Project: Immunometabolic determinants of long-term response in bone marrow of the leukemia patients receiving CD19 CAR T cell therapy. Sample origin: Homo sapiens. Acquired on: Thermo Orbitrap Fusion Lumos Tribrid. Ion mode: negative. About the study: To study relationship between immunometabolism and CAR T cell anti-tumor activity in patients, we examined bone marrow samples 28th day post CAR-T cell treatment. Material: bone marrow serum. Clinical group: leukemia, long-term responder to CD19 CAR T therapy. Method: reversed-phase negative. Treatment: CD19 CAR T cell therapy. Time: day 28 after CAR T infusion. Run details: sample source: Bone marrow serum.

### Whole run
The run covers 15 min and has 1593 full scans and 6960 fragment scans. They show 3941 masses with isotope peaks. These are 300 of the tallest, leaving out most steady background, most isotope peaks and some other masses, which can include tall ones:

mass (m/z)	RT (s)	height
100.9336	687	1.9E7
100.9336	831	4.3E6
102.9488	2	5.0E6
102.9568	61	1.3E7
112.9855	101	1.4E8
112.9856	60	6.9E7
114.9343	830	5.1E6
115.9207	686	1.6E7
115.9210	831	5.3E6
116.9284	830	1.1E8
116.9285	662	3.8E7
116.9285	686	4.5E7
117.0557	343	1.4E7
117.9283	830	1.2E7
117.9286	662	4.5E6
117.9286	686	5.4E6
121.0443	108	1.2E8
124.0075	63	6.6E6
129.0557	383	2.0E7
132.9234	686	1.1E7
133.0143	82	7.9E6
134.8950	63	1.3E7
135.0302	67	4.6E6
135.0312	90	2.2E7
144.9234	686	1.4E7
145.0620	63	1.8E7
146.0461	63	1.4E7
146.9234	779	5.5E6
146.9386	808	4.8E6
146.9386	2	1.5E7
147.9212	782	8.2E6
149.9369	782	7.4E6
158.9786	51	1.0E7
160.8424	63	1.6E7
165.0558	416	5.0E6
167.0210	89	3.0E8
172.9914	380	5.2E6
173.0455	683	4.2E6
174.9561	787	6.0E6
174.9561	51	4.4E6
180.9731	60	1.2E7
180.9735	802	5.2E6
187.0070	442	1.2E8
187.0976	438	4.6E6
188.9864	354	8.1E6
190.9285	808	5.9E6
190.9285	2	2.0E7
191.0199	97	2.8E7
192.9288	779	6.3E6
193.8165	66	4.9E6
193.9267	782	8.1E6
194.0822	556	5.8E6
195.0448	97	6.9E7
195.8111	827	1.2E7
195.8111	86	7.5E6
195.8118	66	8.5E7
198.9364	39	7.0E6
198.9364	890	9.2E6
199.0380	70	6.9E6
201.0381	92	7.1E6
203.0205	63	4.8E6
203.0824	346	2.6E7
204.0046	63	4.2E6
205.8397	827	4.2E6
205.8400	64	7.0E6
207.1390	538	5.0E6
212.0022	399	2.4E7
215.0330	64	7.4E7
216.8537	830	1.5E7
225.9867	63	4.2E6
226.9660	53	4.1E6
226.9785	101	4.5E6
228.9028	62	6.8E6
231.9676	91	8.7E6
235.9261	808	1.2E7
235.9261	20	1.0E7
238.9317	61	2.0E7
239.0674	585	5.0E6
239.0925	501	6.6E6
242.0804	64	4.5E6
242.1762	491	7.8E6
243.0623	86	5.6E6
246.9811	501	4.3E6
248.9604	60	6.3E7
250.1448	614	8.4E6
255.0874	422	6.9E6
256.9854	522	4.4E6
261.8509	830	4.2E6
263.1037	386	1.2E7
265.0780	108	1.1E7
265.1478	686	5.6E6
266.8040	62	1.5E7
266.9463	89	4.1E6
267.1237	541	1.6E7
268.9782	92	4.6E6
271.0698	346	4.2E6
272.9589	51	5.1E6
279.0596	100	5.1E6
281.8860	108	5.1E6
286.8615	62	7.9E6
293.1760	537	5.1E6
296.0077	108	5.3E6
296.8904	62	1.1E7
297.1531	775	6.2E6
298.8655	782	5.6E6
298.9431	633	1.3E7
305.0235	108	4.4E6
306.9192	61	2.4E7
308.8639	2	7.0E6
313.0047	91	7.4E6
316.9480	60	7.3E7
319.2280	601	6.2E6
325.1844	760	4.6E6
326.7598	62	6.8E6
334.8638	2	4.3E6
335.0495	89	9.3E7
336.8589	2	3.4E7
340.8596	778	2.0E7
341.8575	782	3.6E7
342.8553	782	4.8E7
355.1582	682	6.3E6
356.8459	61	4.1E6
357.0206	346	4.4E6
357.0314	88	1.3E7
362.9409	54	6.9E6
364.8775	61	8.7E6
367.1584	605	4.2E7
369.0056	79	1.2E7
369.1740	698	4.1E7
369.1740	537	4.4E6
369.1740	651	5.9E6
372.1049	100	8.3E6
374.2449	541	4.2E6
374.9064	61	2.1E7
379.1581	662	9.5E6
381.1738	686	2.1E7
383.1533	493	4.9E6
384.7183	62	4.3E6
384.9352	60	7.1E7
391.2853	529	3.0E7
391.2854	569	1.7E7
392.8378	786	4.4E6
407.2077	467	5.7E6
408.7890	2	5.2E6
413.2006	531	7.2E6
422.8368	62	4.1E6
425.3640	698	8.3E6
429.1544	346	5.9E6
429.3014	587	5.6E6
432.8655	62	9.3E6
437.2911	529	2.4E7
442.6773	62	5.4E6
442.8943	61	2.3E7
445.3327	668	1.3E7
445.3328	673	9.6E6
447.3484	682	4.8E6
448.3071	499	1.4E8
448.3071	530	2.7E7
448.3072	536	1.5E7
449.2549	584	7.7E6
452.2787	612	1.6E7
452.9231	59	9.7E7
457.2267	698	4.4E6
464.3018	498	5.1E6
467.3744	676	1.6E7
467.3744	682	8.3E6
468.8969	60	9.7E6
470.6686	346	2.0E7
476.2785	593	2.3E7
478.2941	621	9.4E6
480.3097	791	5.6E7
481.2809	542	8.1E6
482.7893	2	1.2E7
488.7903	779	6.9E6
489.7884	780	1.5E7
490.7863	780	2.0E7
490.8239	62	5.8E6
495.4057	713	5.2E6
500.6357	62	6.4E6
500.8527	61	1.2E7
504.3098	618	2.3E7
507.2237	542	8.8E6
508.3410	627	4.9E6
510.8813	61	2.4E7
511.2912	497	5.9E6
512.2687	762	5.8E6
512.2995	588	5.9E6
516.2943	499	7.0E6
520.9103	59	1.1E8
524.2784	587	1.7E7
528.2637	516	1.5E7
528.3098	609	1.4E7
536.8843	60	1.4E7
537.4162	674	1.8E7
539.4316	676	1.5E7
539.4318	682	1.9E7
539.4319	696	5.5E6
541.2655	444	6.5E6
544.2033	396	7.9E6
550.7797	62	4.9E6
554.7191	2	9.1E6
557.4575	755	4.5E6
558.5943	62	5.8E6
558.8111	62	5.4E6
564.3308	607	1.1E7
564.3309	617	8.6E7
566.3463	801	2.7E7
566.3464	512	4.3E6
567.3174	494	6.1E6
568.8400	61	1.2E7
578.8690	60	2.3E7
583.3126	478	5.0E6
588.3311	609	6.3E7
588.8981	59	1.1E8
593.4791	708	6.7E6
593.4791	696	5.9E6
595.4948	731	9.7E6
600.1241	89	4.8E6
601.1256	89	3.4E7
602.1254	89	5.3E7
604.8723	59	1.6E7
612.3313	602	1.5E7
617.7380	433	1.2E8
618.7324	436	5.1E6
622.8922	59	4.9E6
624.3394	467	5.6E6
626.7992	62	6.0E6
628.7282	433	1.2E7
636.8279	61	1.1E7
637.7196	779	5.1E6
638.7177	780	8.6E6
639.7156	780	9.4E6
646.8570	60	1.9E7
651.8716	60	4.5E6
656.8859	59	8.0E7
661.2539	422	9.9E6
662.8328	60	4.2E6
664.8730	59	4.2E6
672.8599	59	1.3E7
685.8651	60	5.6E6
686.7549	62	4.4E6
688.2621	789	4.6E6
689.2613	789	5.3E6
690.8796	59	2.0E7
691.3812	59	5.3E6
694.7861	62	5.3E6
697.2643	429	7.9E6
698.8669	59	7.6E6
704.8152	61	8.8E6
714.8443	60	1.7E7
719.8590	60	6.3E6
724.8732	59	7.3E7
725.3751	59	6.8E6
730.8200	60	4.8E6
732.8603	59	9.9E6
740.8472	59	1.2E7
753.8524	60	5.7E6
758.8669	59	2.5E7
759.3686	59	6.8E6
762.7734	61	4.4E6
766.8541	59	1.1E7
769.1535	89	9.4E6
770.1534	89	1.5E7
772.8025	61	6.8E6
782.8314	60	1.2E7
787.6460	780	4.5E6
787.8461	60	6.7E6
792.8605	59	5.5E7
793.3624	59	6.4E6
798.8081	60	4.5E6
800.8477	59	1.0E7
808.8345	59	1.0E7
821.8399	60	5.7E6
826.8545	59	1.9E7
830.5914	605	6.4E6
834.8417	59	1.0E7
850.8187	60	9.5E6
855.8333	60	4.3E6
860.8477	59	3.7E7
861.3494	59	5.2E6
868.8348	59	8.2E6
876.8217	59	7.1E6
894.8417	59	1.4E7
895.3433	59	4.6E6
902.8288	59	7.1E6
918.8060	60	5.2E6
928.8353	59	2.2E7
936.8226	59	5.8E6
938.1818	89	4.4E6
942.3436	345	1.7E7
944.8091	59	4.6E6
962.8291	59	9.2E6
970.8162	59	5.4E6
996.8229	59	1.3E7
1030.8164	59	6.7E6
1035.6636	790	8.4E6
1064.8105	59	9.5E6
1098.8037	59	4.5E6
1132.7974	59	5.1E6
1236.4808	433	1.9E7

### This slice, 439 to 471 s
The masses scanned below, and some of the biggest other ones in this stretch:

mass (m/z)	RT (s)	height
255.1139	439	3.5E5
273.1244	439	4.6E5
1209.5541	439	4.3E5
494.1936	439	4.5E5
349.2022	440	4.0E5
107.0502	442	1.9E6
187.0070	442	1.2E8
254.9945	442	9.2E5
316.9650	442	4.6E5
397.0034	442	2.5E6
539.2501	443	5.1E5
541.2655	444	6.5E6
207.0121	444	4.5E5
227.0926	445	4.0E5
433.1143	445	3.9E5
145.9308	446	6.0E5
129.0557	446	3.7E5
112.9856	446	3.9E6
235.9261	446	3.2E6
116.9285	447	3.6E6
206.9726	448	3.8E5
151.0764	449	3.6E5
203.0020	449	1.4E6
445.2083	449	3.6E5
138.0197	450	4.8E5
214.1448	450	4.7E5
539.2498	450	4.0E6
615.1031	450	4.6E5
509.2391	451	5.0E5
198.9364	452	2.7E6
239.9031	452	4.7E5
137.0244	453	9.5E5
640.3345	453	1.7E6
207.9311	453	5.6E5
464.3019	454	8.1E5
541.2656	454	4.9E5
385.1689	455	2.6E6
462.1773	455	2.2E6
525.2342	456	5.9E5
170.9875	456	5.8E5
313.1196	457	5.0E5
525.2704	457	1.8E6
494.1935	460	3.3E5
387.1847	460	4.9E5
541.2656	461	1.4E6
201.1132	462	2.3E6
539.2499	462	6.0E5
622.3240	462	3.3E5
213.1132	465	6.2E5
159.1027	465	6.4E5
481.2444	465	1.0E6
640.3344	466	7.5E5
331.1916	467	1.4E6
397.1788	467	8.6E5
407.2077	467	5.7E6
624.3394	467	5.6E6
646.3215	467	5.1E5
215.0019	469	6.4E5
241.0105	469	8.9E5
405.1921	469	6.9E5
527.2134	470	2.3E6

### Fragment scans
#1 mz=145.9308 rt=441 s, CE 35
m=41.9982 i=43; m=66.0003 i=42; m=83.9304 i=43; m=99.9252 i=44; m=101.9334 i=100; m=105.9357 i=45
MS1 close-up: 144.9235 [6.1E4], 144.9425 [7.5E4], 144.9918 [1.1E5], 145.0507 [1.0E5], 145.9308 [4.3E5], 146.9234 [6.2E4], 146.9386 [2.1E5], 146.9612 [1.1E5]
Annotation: Likely inorganic or metal-containing ion.

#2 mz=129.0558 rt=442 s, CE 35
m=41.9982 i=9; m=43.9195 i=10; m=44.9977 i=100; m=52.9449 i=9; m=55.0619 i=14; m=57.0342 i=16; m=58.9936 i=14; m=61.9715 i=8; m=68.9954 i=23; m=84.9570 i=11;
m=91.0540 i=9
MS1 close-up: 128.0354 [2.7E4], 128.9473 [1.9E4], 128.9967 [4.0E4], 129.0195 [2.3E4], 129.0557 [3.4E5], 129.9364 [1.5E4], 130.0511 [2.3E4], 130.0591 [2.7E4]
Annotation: Best ion formula, uncertain: C6H9O3-.
Annotated peaks:
57.0342 C3H5O- loss of C3H4O2
44.9977 CHO2- loss of C5H8O

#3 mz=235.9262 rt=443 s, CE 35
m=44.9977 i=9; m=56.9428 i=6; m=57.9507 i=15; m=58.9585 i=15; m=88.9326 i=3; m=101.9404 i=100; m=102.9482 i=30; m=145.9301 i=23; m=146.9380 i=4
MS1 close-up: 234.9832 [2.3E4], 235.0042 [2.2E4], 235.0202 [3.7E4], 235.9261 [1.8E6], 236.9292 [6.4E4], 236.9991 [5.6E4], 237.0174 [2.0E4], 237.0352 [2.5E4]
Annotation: Likely inorganic or metal-containing ion.

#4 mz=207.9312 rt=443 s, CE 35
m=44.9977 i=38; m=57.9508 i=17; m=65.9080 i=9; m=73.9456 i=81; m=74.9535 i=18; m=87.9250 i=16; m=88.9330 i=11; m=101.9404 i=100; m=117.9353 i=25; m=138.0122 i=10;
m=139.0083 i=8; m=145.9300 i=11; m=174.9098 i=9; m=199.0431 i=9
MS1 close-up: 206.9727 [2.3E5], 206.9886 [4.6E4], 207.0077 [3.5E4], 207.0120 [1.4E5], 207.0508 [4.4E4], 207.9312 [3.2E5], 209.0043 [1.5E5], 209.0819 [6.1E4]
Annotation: Likely inorganic or metal-containing ion.

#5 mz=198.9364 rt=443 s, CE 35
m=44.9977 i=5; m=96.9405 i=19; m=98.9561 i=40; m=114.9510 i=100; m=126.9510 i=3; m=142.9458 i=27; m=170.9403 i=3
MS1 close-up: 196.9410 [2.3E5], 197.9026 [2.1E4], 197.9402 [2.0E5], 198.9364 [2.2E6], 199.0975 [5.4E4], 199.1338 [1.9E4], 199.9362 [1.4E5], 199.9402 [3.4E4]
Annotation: Likely inorganic or metal-containing ion.

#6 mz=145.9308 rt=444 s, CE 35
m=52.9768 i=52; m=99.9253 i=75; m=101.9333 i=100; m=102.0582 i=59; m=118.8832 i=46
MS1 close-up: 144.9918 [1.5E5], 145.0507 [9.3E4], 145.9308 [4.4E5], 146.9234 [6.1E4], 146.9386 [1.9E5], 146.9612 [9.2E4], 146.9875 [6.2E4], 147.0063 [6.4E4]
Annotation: Likely inorganic or metal-containing ion.

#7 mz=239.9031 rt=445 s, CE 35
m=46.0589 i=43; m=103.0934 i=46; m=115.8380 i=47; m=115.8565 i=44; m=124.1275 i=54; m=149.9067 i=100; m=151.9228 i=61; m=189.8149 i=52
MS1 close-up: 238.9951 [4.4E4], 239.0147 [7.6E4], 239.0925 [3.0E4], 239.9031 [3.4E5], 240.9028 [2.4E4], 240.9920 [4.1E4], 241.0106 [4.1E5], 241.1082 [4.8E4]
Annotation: Likely inorganic or metal-containing ion.

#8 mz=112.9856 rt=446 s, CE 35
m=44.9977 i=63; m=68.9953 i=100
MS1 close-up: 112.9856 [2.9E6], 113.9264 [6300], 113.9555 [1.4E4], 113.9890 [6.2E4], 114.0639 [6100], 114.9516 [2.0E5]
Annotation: Likely Trifluoroacetic acid, O=C(O)C(F)(F)F (C2HF3O2, [M-H]-). Class: Carboxylic acids and derivatives.
Annotated peaks:
68.9953 CF3- loss of CO2
Structure candidates for C2HF3O2 [M-H]-, most likely first:
Trifluoroacetic acid, O=C(O)C(F)(F)F, p=81%
none of these, p=19%

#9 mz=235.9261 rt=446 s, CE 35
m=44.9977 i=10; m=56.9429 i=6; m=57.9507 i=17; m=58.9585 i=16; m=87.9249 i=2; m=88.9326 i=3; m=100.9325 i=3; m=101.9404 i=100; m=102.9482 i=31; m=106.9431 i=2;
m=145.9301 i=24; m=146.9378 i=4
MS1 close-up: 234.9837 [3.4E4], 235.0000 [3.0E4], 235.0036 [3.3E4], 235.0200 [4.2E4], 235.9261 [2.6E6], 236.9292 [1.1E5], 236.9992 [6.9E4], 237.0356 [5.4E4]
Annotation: Likely inorganic or metal-containing ion.

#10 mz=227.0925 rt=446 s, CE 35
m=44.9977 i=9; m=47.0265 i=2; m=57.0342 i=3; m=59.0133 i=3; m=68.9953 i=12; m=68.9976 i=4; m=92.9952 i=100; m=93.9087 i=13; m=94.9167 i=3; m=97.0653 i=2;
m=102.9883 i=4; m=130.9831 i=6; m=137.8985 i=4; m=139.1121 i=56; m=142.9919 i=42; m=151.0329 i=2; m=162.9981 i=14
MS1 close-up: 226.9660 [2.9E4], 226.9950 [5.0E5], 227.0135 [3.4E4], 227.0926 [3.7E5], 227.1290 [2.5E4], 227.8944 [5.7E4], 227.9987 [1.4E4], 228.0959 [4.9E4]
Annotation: C11H15O5-; most likely C11H16O5 as [M-H]-. No structure assigned. Much of the strong signal is not assigned to this ion. The spectrum may be mixed.

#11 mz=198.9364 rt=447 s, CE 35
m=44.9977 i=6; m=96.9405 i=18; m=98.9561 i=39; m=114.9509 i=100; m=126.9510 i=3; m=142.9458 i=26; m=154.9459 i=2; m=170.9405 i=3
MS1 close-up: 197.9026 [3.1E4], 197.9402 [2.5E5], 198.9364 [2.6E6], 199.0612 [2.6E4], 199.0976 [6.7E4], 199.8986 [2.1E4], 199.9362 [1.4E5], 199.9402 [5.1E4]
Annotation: Likely inorganic or metal-containing ion.

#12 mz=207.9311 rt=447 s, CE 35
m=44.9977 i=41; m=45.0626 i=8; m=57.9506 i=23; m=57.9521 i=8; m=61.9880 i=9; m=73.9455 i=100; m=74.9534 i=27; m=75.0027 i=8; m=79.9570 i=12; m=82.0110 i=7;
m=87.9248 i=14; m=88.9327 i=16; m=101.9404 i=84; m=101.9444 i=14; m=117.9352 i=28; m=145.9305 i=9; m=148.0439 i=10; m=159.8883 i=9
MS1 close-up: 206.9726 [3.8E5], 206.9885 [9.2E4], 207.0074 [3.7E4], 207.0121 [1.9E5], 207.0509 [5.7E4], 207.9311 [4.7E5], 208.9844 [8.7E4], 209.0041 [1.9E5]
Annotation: Likely inorganic or metal-containing ion.

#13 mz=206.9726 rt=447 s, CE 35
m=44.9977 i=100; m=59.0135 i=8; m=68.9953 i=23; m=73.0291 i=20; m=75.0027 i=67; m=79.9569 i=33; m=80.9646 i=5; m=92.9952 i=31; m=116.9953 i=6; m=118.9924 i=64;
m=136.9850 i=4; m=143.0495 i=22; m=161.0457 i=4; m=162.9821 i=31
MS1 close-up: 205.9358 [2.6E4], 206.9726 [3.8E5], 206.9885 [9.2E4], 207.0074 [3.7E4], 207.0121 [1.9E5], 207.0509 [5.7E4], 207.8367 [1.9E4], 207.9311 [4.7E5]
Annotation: Losses from the precursor: CO2 to 162.9821. Formula: undetermined. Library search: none. The spectrum may be mixed.

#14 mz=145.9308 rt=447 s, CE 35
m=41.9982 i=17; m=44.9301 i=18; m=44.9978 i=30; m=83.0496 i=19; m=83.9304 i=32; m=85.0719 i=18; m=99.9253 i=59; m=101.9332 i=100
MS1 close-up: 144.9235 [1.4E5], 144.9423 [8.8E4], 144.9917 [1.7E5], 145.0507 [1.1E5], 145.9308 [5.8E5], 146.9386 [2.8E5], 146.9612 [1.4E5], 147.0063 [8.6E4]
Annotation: Likely inorganic or metal-containing ion.

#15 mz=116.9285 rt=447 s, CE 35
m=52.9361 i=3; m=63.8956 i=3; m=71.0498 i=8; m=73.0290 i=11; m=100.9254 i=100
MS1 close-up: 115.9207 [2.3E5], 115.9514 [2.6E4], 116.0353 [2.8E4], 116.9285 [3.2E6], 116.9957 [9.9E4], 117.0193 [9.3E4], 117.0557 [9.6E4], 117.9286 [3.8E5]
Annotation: Formula: undetermined. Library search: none.

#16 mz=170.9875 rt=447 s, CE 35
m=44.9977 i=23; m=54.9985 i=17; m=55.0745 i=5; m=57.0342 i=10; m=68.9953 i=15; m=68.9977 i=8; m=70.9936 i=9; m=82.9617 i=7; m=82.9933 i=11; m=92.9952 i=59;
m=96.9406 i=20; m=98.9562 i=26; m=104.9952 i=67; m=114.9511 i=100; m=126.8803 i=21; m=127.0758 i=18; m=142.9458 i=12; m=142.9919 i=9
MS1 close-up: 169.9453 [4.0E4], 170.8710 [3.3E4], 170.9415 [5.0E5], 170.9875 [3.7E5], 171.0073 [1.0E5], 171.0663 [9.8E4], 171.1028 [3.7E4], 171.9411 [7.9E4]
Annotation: Best ion formula, uncertain: C5F5O-. The call may need more than this one scan. Much of the strong signal is not assigned to this ion. The spectrum may be mixed.

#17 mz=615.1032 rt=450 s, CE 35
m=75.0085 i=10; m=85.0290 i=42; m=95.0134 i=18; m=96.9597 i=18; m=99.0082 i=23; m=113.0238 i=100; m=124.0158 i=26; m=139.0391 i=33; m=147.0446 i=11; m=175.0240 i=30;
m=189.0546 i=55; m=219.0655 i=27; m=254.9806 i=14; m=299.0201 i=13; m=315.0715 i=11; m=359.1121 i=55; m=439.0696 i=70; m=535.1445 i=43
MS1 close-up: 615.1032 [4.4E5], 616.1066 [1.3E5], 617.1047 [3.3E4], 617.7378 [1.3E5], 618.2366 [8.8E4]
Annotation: Losses from the precursor: SO3 to 535.1445, C6H8O6 to 439.0696. Formula: undetermined. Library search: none.

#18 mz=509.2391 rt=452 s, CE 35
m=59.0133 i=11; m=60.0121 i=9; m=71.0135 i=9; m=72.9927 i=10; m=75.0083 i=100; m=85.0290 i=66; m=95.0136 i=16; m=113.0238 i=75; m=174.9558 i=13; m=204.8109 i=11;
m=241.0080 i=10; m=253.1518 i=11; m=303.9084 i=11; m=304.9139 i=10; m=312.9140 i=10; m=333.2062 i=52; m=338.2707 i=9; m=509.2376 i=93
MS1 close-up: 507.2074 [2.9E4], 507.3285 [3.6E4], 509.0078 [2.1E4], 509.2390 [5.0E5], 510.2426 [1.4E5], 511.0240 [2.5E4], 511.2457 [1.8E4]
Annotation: C26H37O10-; most likely C26H38O10 as [M-H]-. No structure assigned.
Annotated peaks:
509.2376 precursor
333.2062 C20H29O4- loss of C6H8O6
113.0238 C5H5O3-
95.0136 C5H3O2-
85.0290 C4H5O2-
75.0083 C2H3O3-
72.9927 C2HO3-
71.0135 C3H3O2-
59.0133 C2H3O2-

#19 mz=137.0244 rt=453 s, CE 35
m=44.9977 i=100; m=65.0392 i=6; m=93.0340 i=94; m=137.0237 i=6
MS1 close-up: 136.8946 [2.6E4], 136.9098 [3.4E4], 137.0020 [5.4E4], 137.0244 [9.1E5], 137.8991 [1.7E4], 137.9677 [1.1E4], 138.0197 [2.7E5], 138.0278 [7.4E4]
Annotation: C7H5O3-; most likely C7H6O3 as [M-H]-. No structure assigned.
Annotated peaks:
137.0237 precursor
93.0340 C6H5O- loss of CO2
65.0392 C5H5- loss of C2O3
44.9977 CHO2- loss of C6H4O
Structure candidates for C7H6O3 [M-H]-, most likely first:
Salicylic acid, O=C(O)c1ccccc1O, p=28%
4-oxocyclohexa-2,5-diene-1-carboxylic acid, O=C1C=CC(C(=O)O)C=C1, p=17%
none of these, p=55%

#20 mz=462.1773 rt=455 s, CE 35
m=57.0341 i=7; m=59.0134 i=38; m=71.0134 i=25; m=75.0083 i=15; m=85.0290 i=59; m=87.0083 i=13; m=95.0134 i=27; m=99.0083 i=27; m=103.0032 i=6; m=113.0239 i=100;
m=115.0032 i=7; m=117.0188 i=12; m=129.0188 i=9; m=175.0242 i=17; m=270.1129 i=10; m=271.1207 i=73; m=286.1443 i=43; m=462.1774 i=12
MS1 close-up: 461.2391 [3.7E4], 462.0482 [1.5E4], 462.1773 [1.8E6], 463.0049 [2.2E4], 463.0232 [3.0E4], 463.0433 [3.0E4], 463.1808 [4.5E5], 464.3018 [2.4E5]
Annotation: C23H28NO9-; most likely C23H29NO9 as [M-H]-. No structure assigned.
Annotated peaks:
462.1774 precursor
286.1443 C17H20NO3- loss of C6H8O6
271.1207 C16H17NO3-•
270.1129 C16H16NO3- loss of C7H12O6
175.0242 C6H7O6-
129.0188 C5H5O4-
117.0188 C4H5O4-
115.0032 C4H3O4-
113.0239 C5H5O3-
103.0032 C3H3O4-
99.0083 C4H3O3-
95.0134 C5H3O2-
87.0083 C3H3O3-
85.0290 C4H5O2-
75.0083 C2H3O3-
71.0134 C3H3O2-
59.0134 C2H3O2-
57.0341 C3H5O-

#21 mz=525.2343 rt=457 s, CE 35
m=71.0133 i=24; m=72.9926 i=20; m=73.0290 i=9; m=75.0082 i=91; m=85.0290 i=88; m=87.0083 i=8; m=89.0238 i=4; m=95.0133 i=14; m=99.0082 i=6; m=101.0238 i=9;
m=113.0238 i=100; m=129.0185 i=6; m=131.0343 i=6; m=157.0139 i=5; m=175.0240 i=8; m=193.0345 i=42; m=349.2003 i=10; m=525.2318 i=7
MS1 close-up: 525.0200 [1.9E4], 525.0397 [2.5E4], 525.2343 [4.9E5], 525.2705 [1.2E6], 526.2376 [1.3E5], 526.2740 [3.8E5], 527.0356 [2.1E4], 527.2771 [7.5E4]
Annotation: C26H37O11-; most likely C26H38O11 as [M-H]-. No structure assigned. The spectrum may be mixed.
Annotated peaks:
525.2318 precursor
349.2003 C20H29O5- loss of C6H8O6
193.0345 C6H9O7-
175.0240 C6H7O6-
157.0139 C6H5O5-
131.0343 C5H7O4-
129.0185 C5H5O4-
113.0238 C5H5O3-
101.0238 C4H5O3-
99.0082 C4H3O3-
95.0133 C5H3O2-
89.0238 C3H5O3-
87.0083 C3H3O3-
85.0290 C4H5O2-
75.0082 C2H3O3-
73.0290 C3H5O2-
72.9926 C2HO3-
71.0133 C3H3O2-
Structure candidates, most likely first:
11-Oxo-androsterone glucuronide, CC12CC(=O)C3C(CCC4CC(OC5OC(C(=O)O)C(O)C(O)C5O)CCC43C)C1CCC2=O as [M+HCOO]-, p=15%
CC12CC(=O)C(OC3OC(C(=O)O)C(O)C(O)C3O)CC1CCC1C2CCC2(C)C1CCC2(O)C(=O)O as [M-H]-, p=4%
none of these, p=81%

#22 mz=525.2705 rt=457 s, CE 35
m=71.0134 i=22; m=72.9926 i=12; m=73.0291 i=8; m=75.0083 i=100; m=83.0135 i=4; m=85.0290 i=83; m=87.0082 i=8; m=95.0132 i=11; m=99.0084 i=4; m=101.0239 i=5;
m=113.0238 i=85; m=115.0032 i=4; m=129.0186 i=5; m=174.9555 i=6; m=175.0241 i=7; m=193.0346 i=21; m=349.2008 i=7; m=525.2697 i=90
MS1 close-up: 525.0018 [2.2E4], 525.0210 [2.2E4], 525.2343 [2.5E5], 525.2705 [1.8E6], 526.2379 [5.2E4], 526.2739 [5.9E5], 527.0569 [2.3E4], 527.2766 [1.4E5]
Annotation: C27H41O10-; most likely C27H42O10 as [M-H]-. No structure assigned.
Annotated peaks:
525.2697 precursor
349.2008 C20H29O5- loss of C7H12O5
193.0346 C6H9O7-
175.0241 C6H7O6-
129.0186 C5H5O4-
115.0032 C4H3O4-
113.0238 C5H5O3-
101.0239 C4H5O3-
99.0084 C4H3O3-
95.0132 C5H3O2-
87.0082 C3H3O3-
85.0290 C4H5O2-
83.0135 C4H3O2-
75.0083 C2H3O3-
73.0291 C3H5O2-
72.9926 C2HO3-
71.0134 C3H3O2-

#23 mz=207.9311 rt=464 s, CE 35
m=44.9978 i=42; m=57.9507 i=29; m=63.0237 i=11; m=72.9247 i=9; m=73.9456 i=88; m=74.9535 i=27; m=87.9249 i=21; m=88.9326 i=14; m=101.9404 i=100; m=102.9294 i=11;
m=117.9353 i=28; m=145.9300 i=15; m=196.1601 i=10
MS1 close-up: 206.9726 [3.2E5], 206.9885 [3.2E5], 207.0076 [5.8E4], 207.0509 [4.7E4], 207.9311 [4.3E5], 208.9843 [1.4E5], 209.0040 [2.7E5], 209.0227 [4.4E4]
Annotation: Likely inorganic or metal-containing ion.

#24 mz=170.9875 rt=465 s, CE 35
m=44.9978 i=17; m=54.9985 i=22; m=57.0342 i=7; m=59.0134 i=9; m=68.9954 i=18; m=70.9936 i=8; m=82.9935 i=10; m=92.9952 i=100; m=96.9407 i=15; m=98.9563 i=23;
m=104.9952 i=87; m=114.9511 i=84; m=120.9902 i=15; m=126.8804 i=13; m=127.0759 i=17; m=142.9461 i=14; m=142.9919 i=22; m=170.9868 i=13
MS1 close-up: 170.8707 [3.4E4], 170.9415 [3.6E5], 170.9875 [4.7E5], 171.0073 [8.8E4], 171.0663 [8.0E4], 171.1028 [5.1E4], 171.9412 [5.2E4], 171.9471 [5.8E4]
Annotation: Best ion formula, uncertain: C5F5O-. The call may need more than this one scan. The spectrum may be mixed.
Annotated peaks:
170.9868 precursor
142.9919 C4F5- loss of CO
120.9902 C4F3O- loss of CF2
104.9952 C4F3- loss of CF2O
92.9952 C3F3- loss of C2F2O
82.9935 C4FO- loss of CF4
70.9936 C3FO- loss of C2F4
68.9954 CF3- loss of C4F2O
54.9985 C3F- loss of C2F4O

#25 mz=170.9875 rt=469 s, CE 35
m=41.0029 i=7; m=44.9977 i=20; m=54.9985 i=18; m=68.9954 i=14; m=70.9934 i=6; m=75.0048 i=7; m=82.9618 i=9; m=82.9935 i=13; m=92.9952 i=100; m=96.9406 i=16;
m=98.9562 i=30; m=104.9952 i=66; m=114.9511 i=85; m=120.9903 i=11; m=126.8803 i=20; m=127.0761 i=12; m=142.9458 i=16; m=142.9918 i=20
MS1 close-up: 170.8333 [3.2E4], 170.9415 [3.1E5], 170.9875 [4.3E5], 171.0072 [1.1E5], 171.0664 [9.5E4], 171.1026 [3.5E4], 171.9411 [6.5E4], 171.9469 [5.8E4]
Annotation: Best ion formula, uncertain: C5F5O-. The call may need more than this one scan. The spectrum may be mixed.
Annotated peaks:
142.9918 C4F5- loss of CO
120.9903 C4F3O- loss of CF2
104.9952 C4F3- loss of CF2O
92.9952 C3F3- loss of C2F2O
82.9935 C4FO- loss of CF4
70.9934 C3FO- loss of C2F4
68.9954 CF3- loss of C4F2O
54.9985 C3F- loss of C2F4O

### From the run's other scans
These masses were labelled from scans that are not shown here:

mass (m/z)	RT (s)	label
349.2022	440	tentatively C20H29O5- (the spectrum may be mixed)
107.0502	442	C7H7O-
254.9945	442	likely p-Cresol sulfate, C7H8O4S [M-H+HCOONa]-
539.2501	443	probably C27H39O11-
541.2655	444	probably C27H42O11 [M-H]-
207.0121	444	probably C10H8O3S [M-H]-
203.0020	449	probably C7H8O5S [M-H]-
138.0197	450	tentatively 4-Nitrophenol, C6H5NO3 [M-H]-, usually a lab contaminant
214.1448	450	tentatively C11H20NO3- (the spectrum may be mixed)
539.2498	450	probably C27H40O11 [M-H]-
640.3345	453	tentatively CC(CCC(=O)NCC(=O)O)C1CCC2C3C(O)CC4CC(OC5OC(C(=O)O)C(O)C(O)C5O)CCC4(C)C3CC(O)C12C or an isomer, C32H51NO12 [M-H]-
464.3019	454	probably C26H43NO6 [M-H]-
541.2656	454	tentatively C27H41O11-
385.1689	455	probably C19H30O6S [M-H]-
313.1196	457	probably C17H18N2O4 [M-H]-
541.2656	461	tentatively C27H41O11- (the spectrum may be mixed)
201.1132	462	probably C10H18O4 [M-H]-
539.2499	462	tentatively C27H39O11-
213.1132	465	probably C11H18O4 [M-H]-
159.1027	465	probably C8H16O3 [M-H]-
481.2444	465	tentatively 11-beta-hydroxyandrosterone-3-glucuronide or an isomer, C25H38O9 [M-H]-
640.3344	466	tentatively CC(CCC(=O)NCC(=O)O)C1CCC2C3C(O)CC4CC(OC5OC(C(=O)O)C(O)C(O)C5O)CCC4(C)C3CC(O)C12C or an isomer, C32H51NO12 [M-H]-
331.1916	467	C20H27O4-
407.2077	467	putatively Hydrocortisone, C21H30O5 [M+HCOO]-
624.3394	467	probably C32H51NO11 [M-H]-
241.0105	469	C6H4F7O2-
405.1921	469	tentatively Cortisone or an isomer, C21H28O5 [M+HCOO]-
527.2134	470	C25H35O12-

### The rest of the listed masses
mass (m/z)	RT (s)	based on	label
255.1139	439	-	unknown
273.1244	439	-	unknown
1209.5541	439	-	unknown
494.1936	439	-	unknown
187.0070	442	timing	probably [M-H]- of the molecule that gives 254.9945 (likely p-Cresol sulfate)
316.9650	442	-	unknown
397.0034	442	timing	probably [2M+Na-2H]- of the molecule that gives 254.9945 (likely p-Cresol sulfate)
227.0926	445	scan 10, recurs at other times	probably C11H16O5 [M-H]- (the spectrum may be mixed) (perhaps background, or a peak's tail)
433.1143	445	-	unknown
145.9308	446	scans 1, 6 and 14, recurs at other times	probably an inorganic or metal-containing ion (perhaps background, or a peak's tail)
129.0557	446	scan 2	tentatively C6H9O3-
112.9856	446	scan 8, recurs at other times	likely Trifluoroacetic acid, C2HF3O2 [M-H]-, usually a lab contaminant (perhaps background, or a peak's tail)
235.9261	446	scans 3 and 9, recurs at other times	probably an inorganic or metal-containing ion (perhaps background, or a peak's tail)
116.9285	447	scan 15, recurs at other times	unknown (perhaps background, or a peak's tail)
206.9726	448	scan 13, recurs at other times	unknown (perhaps background, or a peak's tail)
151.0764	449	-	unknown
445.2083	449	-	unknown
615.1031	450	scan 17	unknown
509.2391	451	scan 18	probably C26H38O10 [M-H]-
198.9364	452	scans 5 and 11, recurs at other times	probably an inorganic or metal-containing ion (perhaps background, or a peak's tail)
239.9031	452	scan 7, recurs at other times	probably an inorganic or metal-containing ion (perhaps background, or a peak's tail)
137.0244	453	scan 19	probably C7H6O3 [M-H]-
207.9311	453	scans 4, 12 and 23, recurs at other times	probably an inorganic or metal-containing ion (perhaps background, or a peak's tail)
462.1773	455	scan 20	probably C23H29NO9 [M-H]-
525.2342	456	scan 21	probably C26H38O11 [M-H]- (the spectrum may be mixed)
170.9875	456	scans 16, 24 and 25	tentatively C5F5O- (the spectrum may be mixed)
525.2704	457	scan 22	probably C27H42O10 [M-H]-
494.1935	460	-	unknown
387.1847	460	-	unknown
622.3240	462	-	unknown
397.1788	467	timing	probably [M+Cl]- of the molecule that gives 407.2077 (putatively Hydrocortisone)
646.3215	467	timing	probably [M+Na-2H]- of the molecule that gives 624.3394 (C32H51NO11)
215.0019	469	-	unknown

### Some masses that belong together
- At 442 s, 3 masses probably come from one molecule, likely p-Cresol sulfate (C7H8O4S): 254.9945 [M-H+HCOONa]-, 187.0070 [M-H]- and 397.0034 [2M+Na-2H]-.
- At 467 s, 2 masses probably come from one molecule, putatively Hydrocortisone (C21H30O5): 407.2077 [M+HCOO]- and 397.1788 [M+Cl]-.
- At 467 s, 2 masses probably come from one molecule, C32H51NO11: 624.3394 [M-H]- and 646.3215 [M+Na-2H]-.